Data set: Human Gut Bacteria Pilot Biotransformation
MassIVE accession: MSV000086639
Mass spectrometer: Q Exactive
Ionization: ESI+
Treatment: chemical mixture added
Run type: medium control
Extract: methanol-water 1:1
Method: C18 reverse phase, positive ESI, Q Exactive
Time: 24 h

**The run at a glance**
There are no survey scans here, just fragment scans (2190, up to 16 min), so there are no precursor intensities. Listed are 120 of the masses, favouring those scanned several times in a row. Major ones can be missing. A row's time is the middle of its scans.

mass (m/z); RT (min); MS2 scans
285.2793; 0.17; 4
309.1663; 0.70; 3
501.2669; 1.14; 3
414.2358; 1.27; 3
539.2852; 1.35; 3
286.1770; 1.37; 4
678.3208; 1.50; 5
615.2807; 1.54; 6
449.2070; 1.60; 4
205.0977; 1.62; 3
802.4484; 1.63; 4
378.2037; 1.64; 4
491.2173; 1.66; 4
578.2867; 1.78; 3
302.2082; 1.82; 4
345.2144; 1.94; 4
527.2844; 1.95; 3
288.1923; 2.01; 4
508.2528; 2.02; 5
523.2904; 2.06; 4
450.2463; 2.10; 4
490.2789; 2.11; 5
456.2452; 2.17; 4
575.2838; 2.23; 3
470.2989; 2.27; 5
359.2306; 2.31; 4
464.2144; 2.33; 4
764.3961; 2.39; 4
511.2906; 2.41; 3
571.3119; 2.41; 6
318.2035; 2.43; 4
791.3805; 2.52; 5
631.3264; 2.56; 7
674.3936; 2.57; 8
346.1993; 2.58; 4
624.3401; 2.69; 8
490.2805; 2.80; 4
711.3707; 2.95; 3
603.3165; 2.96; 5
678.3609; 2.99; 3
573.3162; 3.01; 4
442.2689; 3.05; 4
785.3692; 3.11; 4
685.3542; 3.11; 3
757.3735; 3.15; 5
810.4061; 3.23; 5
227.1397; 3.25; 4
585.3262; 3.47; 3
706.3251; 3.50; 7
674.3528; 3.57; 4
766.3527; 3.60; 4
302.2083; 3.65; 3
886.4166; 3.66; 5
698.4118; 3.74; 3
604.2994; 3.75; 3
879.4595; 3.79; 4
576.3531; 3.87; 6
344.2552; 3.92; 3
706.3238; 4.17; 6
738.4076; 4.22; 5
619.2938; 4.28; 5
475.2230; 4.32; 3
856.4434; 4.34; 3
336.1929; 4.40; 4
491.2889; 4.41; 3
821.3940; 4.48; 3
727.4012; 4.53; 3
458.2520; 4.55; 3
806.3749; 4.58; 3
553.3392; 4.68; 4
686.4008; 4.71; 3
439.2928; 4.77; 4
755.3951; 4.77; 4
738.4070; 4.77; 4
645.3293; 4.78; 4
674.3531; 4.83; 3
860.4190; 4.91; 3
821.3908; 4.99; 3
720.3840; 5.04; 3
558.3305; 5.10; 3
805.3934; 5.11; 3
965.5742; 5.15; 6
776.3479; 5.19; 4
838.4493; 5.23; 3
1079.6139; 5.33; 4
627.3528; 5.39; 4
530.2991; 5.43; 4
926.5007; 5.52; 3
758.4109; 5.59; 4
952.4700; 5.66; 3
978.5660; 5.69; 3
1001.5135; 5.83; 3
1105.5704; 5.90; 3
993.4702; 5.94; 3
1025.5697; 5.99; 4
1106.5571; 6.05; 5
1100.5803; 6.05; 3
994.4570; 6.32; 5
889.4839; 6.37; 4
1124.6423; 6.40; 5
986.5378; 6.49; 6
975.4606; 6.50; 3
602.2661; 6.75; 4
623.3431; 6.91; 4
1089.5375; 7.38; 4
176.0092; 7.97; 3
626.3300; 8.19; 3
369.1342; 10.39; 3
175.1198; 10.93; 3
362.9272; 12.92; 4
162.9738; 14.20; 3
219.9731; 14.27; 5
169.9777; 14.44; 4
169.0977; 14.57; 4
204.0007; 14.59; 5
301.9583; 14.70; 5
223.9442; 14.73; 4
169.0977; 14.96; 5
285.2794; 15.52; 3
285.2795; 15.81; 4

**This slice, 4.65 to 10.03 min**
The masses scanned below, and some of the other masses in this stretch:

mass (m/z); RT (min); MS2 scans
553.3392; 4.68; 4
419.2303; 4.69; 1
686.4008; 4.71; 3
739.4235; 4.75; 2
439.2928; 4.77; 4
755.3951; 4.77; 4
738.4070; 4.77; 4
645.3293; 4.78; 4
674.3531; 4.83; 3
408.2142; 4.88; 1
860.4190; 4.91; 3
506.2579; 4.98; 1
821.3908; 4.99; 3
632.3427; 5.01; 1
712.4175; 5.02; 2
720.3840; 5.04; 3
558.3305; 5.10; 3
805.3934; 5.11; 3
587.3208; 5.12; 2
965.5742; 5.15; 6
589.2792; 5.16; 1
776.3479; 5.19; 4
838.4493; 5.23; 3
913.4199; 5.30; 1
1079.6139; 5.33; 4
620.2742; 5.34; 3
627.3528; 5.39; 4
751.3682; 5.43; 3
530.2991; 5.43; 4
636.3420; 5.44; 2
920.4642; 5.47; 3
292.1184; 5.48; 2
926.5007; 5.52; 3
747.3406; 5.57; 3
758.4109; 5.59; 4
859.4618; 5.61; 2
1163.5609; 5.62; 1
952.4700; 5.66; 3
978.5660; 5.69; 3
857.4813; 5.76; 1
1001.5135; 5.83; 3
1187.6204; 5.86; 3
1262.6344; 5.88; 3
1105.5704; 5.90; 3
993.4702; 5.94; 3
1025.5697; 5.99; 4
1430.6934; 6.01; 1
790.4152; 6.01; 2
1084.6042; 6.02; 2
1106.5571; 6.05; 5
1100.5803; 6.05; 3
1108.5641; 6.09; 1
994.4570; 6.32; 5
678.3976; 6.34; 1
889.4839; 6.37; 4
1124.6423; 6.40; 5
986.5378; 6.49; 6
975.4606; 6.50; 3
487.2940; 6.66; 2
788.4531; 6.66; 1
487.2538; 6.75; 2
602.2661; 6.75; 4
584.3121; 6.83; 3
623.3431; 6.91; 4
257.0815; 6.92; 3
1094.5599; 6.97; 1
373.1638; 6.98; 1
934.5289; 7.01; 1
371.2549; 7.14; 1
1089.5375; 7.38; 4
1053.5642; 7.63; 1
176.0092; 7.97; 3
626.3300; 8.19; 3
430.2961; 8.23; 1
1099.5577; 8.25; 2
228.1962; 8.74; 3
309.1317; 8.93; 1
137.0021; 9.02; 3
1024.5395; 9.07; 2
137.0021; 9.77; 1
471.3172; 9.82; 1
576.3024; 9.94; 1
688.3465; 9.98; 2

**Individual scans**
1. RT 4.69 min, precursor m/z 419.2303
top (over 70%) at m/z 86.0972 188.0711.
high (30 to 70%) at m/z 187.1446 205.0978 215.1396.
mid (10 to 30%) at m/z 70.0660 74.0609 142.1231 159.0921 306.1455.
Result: [M+H]+ of C21H30N4O5; a weak lead is CCC(C)C(N)C(=O)NC(C(=O)NC(Cc1c[nH]c2ccccc12)C(=O)O)C(C)O or something close to it. Likely class: Polypeptides.
Peaks:
- 70.0660 = C4H8N+
- 74.0609 = C3H8NO+
- 86.0972 = C5H12N+
- 142.1231 = C8H16NO+
- 159.0921 = C10H11N2+
- 187.1446 = C9H19N2O2+
- 188.0711 = C11H10NO2+
- 205.0978 = C11H13N2O2+
- 215.1396 = C10H19N2O3+
- 306.1455 = C15H20N3O4+
Structure candidates for C21H30N4O5 [M+H]+, most likely first:
- 0.34 CCC(C)C(N)C(=O)NC(C(=O)NC(Cc1c[nH]c2ccccc12)C(=O)O)C(C)O
- 0.03 CCC(C)C(NC(=O)C(N)C(C)O)C(=O)NC(Cc1c[nH]c2ccccc12)C(=O)O
- 0.63 other

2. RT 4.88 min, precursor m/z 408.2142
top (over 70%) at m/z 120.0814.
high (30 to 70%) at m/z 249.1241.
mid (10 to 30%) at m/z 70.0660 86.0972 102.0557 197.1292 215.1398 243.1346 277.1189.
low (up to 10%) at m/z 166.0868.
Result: Ion C20H30N3O6+, likely [M+H]+ of C20H29N3O6; structure open. Likely class: Polypeptides.
Peaks:
- 70.0660 = C4H8N+
- 86.0972 = C5H12N+
- 102.0557 = C4H8NO2+
- 120.0814 = C8H10N+
- 166.0868 = C9H12NO2+
- 197.1292 = C10H17N2O2+
- 215.1398 = C10H19N2O3+
- 243.1346 = C11H19N2O4+
- 249.1241 = C13H17N2O3+
- 277.1189 = C14H17N2O4+
Structure candidates for C20H29N3O6 [M+H]+, most likely first:
- 0.10 Glu-Phe-Ile, CCC(C)C(NC(=O)C(Cc1ccccc1)NC(=O)C(N)CCC(=O)O)C(=O)O
- 0.07 Glu-Ile-Phe, CCC(C)C(NC(=O)C(N)CCC(=O)O)C(=O)NC(Cc1ccccc1)C(=O)O
- 0.83 other

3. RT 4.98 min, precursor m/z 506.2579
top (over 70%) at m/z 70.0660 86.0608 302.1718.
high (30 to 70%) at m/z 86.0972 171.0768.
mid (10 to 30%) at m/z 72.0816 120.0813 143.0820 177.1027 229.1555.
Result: Fragments with one fitting formula: 171.0768 C7H11N2O3+, 143.0820 C6H11N2O2+, 120.0813 C8H10N+, 86.0972 C5H12N+, 86.0608 C4H8NO+. Often a marker: 120.0813 (phenylalanine immonium), 86.0972 (leucine or isoleucine immonium); isomers are possible. Formula: undetermined. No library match.

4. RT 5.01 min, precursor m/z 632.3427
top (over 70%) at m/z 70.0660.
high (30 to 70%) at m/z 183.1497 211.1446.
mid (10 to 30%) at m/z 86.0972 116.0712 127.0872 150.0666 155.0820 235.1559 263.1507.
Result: Fragments with one fitting formula: 155.0820 C7H11N2O2+, 127.0872 C6H11N2O+, 116.0712 C5H10NO2+, 86.0972 C5H12N+. Often a marker: 86.0972 (leucine or isoleucine immonium); isomers are possible. Formula: undetermined. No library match.

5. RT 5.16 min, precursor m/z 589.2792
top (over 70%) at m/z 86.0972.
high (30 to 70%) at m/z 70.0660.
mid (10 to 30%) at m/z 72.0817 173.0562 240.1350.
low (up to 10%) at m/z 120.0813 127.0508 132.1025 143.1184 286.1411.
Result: Fragments with one fitting formula: 173.0562 C6H9N2O4+, 143.1184 C7H15N2O+, 132.1025 C6H14NO2+, 127.0508 C5H7N2O2+, 120.0813 C8H10N+, 86.0972 C5H12N+. Often a marker: 86.0972 (leucine or isoleucine immonium); isomers are possible. Formula: undetermined. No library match.

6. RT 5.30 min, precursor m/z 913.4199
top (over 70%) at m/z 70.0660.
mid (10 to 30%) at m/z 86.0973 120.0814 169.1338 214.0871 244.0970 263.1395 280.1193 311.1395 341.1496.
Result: Ion formula probably C44H61N6O15+.
Peaks:
- 70.0660 = C4H8N+
- 86.0973 = C5H12N+
- 120.0814 = C8H10N+
- 169.1338 = C9H17N2O+
- 214.0871 = C13H12NO2+
- 244.0970 = C14H14NO3+
- 263.1395 = C14H19N2O3+
- 280.1193 = C14H18NO5+
- 311.1395 = C18H19N2O3+
- 341.1496 = C17H19N5O3+•

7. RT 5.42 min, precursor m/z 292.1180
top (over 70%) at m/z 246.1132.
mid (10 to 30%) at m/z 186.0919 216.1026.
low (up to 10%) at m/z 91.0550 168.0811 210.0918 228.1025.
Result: Ion C15H18NO5+, likely [M+H]+ of C15H17NO5; structure open.
Peaks:
- 91.0550 = C7H7+
- 186.0919 = C12H12NO+
- 216.1026 = C13H14NO2+ (C2H4O3 lost)
- 228.1025 = C14H14NO2+ (CH2O2 + H2O lost)
- 246.1132 = C14H16NO3+ (CH2O2 lost)

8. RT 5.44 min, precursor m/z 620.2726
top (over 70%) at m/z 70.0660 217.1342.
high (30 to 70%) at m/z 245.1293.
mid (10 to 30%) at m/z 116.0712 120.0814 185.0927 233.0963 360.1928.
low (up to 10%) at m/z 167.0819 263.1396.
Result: Fragments with one fitting formula: 167.0819 C8H11N2O2+, 120.0814 C8H10N+, 116.0712 C5H10NO2+. Formula: undetermined. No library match.

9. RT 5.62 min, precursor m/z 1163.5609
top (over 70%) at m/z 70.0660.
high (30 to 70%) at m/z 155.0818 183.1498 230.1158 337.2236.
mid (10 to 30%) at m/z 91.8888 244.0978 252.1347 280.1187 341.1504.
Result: Fragments with one fitting formula: 155.0818 C7H11N2O2+. Formula: undetermined. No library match.

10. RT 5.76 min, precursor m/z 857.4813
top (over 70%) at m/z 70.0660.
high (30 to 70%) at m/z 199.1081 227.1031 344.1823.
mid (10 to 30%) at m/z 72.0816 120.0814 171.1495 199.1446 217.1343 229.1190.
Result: Ion formula probably C42H65N8O11+. Likely class: Carboxylic acids and derivatives. This scan alone may not settle the call.
Peaks:
- 70.0660 = C4H8N+
- 72.0816 = C4H10N+
- 120.0814 = C8H10N+
- 171.1495 = C9H19N2O+
- 199.1081 = C9H15N2O3+
- 199.1446 = C10H19N2O2+
- 217.1343 = C13H17N2O+
- 227.1031 = C10H15N2O4+
- 229.1190 = C10H17N2O4+
- 344.1823 = C15H26N3O6+

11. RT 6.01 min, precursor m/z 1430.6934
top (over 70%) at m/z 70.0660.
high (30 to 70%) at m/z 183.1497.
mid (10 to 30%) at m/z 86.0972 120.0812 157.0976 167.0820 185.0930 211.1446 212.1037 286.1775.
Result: Fragments with one fitting formula: 167.0820 C8H11N2O2+, 157.0976 C7H13N2O2+, 120.0812 C8H10N+, 86.0972 C5H12N+. Often a marker: 120.0812 (phenylalanine immonium); isomers are possible. Formula: undetermined. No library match.

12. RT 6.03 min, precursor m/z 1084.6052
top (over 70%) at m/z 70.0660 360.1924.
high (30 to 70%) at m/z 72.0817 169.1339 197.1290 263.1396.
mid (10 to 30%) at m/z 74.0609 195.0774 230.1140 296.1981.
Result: Ion formula probably C52H82N11O14+.
Peaks:
- 70.0660 = C4H8N+
- 72.0817 = C4H10N+
- 74.0609 = C3H8NO+
- 169.1339 = C9H17N2O+
- 195.0774 = C9H11N2O3+
- 197.1290 = C10H17N2O2+
- 230.1140 = C9H16N3O4+
- 263.1396 = C14H19N2O3+
- 296.1981 = C15H26N3O3+
- 360.1924 = C19H26N3O4+
Structure candidates for C52H81N11O14 [M+H]+, most likely first:
- 0.28 CC(C)C(NC(=O)C(NC(=O)C1CCCN1C(=O)C(NC(=O)C(CCC(N)=O)NC(=O)C(N)C(C)O)C(C)O)C(C)C)C(=O)NC(C(=O)N1CCCC1C(=O)N1CCCC1C(=O)NC(Cc1ccccc1)C(=O)O)C(C)C
- 0.72 other

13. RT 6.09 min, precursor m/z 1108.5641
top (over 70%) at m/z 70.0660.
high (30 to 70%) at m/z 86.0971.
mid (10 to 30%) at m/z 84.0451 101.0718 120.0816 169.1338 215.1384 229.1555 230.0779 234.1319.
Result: Fragments with one fitting formula: 169.1338 C9H17N2O+, 120.0816 C8H10N+, 101.0718 C4H9N2O+, 86.0971 C5H12N+, 84.0451 C4H6NO+. Often a marker: 120.0816 (phenylalanine immonium), 86.0971 (leucine or isoleucine immonium); isomers are possible. Formula: undetermined. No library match.

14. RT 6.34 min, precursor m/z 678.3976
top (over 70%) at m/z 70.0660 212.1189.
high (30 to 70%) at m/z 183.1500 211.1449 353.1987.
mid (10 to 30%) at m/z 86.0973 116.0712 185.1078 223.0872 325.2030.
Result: Fragments with one fitting formula: 116.0712 C5H10NO2+, 86.0973 C5H12N+. Often a marker: 86.0973 (leucine or isoleucine immonium); isomers are possible. Formula: undetermined. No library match.

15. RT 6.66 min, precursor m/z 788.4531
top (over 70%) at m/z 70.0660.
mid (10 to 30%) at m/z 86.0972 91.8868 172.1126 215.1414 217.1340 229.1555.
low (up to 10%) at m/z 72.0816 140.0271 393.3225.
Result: Fragments with one fitting formula: 172.1126 C12H14N+, 86.0972 C5H12N+, 72.0816 C4H10N+. Often a marker: 86.0972 (leucine or isoleucine immonium); isomers are possible. Formula: undetermined. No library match.

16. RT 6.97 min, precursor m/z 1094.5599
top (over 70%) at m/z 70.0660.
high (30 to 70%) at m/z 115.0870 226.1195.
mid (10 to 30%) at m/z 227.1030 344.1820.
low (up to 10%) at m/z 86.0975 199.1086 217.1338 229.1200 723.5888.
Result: Ion formula probably C55H77N9NaO13+. Another ion of the same compound would help confirm this.
Peaks:
- 70.0660 = C4H8N+
- 86.0975 = C5H12N+
- 115.0870 = C5H11N2O+
- 199.1086 = C9H15N2O3+
- 217.1338 = C13H17N2O+
- 226.1195 = C10H16N3O3+

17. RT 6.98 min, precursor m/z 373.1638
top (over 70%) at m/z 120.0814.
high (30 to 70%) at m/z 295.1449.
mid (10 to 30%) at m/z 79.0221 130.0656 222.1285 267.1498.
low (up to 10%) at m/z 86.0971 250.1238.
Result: Fragments with one fitting formula: 130.0656 C9H8N+, 120.0814 C8H10N+. Often a marker: 130.0656 (indole methylene), 120.0814 (phenylalanine immonium); isomers are possible. Formula: undetermined. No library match.

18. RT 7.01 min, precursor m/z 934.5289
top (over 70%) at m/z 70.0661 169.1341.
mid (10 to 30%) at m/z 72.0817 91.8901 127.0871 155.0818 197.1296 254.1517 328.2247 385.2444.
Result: Fragments with one fitting formula: 169.1341 C9H17N2O+, 155.0818 C7H11N2O2+, 127.0871 C6H11N2O+. Formula: undetermined. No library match.

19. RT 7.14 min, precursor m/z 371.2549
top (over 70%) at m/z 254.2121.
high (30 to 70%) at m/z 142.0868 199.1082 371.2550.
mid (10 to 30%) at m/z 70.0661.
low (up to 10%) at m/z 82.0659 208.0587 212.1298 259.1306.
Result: Tentative formulas, best first: C19H35N2O5+ 0.86. If right, neutral C19H34N2O5, [M+H]+. Assuming C19H35N2O5+: fragment formulas: 254.2121 C15H28NO2+, 199.1082 C9H15N2O3+, 142.0868 C7H12NO2+, 70.0661 C4H8N+. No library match.

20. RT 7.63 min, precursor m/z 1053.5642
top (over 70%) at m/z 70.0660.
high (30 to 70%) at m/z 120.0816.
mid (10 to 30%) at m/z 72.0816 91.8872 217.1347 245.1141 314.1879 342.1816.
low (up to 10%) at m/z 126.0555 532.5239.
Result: Fragments with one fitting formula: 126.0555 C6H8NO2+, 120.0816 C8H10N+. Often a marker: 120.0816 (phenylalanine immonium); isomers are possible. Formula: undetermined. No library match.

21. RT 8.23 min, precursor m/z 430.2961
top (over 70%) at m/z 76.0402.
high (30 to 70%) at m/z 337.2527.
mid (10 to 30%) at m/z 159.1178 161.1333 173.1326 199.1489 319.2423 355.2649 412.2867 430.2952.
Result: [M+H-2H2O]+ of C26H43NO6; probably glycohyocholic acid, CC(CCC(=O)NCC(=O)O)C1CCC2C3C(O)C(O)C4CC(O)CCC4(C)C3CCC12C or a near isomer.
Peaks:
- 76.0402 = C2H6NO2+
- 159.1178 = C12H15+
- 161.1333 = C12H17+
- 173.1326 = C13H17+
- 199.1489 = C15H19+
- 319.2423 = C24H31+
- 337.2527 = C24H33O+ (C2H7NO3 lost)
- 355.2649 = C24H35O2+ (C2H5NO2 lost)
- 412.2867 = C26H38NO3+ (H2O lost)
- 430.2952 = C26H40NO4+ (precursor)
Structure candidates for C26H43NO6 [M+H-2H2O]+, most likely first:
- 0.42 glycohyocholic acid, CC(CCC(=O)NCC(=O)O)C1CCC2C3C(O)C(O)C4CC(O)CCC4(C)C3CCC12C
- 0.58 other

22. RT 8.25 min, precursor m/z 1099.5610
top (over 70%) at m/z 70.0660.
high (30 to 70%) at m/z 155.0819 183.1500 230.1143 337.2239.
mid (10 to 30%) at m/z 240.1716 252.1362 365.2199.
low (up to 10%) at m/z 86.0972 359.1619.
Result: Fragments with one fitting formula: 155.0819 C7H11N2O2+, 86.0972 C5H12N+. Formula: undetermined. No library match.

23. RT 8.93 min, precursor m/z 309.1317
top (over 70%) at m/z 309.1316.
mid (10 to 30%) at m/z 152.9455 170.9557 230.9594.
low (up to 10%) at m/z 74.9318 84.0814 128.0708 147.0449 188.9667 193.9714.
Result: Fragments with one fitting formula: 128.0708 C6H10NO2+, 84.0814 C5H10N+. Formula: undetermined. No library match.

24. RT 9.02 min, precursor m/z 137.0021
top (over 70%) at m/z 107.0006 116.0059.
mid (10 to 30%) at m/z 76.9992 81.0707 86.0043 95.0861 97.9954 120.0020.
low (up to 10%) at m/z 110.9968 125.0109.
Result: Formula: undetermined. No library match.

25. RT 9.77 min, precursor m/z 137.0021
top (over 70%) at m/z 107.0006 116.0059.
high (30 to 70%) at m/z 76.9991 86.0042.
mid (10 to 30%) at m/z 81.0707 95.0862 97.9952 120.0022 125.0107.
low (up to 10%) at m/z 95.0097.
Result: Formula: undetermined. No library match.

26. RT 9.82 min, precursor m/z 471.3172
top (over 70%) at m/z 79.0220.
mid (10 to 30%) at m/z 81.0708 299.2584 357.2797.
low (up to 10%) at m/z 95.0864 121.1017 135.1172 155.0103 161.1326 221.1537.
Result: Fragments with one fitting formula: 161.1326 C12H17+, 135.1172 C10H15+. Formula: undetermined. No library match.

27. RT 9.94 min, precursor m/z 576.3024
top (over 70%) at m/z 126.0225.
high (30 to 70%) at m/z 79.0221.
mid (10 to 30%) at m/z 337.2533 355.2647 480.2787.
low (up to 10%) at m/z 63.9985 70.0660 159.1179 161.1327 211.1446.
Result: Fragments with one fitting formula: 161.1327 C12H17+, 159.1179 C12H15+. Formula: undetermined. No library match.

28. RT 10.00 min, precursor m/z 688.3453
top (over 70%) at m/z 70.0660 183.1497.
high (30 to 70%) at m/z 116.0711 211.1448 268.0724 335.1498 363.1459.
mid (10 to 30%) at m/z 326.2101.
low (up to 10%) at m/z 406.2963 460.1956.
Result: Ion formula probably C36H46N7O7+.
Peaks:
- 70.0660 = C4H8N+
- 116.0711 = C5H10NO2+
- 183.1497 = C10H19N2O+
- 211.1448 = C11H19N2O2+
- 268.0724 = C14H10N3O3+
- 326.2101 = C17H24N7+
- 335.1498 = C18H23O6+
- 406.2963 = C24H40NO4+
- 460.1956 = C20H26N7O6+

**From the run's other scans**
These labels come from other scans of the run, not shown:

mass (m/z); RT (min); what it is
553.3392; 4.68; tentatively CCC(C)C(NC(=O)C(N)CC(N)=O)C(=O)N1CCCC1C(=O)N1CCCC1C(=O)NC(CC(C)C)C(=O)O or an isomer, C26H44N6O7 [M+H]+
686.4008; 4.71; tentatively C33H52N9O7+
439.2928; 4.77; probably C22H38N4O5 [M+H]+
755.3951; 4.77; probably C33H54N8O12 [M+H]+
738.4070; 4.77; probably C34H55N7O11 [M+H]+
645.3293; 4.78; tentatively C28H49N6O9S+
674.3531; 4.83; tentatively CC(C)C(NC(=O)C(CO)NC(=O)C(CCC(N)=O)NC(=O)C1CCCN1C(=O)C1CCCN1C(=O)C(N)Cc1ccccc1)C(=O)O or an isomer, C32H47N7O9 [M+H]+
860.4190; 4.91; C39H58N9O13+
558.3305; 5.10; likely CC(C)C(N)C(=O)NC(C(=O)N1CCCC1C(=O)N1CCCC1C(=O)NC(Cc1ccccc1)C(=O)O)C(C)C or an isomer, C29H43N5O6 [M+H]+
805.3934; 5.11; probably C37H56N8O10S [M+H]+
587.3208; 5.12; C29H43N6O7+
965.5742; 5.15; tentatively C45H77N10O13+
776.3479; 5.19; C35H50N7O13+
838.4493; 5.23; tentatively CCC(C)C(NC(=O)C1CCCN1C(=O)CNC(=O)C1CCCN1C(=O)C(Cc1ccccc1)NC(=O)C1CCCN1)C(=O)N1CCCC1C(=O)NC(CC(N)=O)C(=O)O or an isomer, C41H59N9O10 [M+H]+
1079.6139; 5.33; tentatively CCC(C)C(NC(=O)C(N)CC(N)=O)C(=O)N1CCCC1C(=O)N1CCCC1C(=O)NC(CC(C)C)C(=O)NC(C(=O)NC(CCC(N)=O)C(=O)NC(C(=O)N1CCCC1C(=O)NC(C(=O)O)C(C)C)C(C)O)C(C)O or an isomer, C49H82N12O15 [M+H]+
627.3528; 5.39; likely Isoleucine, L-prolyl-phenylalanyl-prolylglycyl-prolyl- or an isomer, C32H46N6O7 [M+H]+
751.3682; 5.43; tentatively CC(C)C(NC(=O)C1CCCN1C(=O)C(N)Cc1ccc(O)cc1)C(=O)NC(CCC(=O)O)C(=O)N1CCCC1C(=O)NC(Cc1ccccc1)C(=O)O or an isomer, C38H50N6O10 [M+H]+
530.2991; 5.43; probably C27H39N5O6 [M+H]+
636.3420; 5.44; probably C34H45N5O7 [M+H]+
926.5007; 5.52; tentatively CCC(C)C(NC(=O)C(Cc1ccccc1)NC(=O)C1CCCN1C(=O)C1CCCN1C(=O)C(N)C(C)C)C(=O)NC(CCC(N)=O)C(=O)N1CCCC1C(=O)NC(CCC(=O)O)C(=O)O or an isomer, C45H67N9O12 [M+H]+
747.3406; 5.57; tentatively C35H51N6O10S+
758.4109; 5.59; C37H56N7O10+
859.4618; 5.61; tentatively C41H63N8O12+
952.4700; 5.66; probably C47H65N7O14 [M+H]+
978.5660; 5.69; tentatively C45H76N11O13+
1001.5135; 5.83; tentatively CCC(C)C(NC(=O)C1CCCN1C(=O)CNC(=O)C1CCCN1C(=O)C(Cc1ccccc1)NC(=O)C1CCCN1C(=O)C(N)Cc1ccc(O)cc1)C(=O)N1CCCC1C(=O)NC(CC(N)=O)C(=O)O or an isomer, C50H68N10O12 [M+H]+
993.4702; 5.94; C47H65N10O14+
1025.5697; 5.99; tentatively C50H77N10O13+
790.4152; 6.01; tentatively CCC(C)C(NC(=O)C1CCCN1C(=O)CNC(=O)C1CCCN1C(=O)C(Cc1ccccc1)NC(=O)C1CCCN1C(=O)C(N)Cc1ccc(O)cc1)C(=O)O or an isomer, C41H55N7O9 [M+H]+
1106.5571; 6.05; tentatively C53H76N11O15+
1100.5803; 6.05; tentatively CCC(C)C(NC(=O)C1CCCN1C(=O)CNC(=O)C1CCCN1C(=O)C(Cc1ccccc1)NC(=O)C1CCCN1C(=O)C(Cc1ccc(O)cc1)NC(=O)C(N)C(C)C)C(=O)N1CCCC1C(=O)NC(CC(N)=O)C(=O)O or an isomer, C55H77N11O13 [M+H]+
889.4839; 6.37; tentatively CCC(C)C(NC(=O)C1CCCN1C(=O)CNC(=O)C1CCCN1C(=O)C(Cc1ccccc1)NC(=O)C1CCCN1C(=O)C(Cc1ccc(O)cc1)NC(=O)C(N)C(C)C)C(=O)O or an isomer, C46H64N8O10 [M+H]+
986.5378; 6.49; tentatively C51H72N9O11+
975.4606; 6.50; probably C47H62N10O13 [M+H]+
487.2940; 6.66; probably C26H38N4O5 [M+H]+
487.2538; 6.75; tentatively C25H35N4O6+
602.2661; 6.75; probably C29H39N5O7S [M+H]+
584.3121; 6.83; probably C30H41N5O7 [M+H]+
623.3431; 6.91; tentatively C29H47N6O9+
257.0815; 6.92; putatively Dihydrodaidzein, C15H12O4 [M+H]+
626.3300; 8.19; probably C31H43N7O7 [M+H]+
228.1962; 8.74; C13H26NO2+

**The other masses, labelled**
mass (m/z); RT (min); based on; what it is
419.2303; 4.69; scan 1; tentatively CCC(C)C(N)C(=O)NC(C(=O)NC(Cc1c[nH]c2ccccc12)C(=O)O)C(C)O or an isomer, C21H30N4O5 [M+H]+
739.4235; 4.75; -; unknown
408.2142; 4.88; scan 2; probably C20H29N3O6 [M+H]+
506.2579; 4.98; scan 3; unknown
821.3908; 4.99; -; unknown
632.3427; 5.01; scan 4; unknown
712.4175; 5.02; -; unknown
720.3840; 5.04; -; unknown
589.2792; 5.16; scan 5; unknown
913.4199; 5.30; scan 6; tentatively C44H61N6O15+
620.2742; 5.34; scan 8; unknown
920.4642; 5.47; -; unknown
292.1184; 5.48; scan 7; probably C15H17NO5 [M+H]+
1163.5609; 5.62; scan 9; unknown
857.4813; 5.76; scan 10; tentatively C42H65N8O11+
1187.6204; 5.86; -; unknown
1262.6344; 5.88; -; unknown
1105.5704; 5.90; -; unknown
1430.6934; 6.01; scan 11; unknown
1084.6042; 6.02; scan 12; tentatively C52H82N11O14+
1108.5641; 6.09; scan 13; unknown
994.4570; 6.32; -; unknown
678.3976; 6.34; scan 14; unknown
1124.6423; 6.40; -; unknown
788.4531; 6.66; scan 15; unknown
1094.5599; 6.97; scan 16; tentatively C55H77N9NaO13+
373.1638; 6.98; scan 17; unknown
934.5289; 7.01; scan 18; unknown
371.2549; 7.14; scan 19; unknown
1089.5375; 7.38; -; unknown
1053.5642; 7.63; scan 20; unknown
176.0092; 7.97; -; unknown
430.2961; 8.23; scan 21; likely glycohyocholic acid or an isomer, C26H43NO6 [M+H-2H2O]+
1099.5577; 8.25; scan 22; unknown
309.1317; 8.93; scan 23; unknown
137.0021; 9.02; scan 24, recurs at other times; unknown (perhaps background, or a peak's tail)
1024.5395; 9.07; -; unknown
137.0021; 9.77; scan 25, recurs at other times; unknown (perhaps background, or a peak's tail)
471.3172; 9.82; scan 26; unknown
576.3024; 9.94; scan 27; unknown
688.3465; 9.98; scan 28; tentatively C36H46N7O7+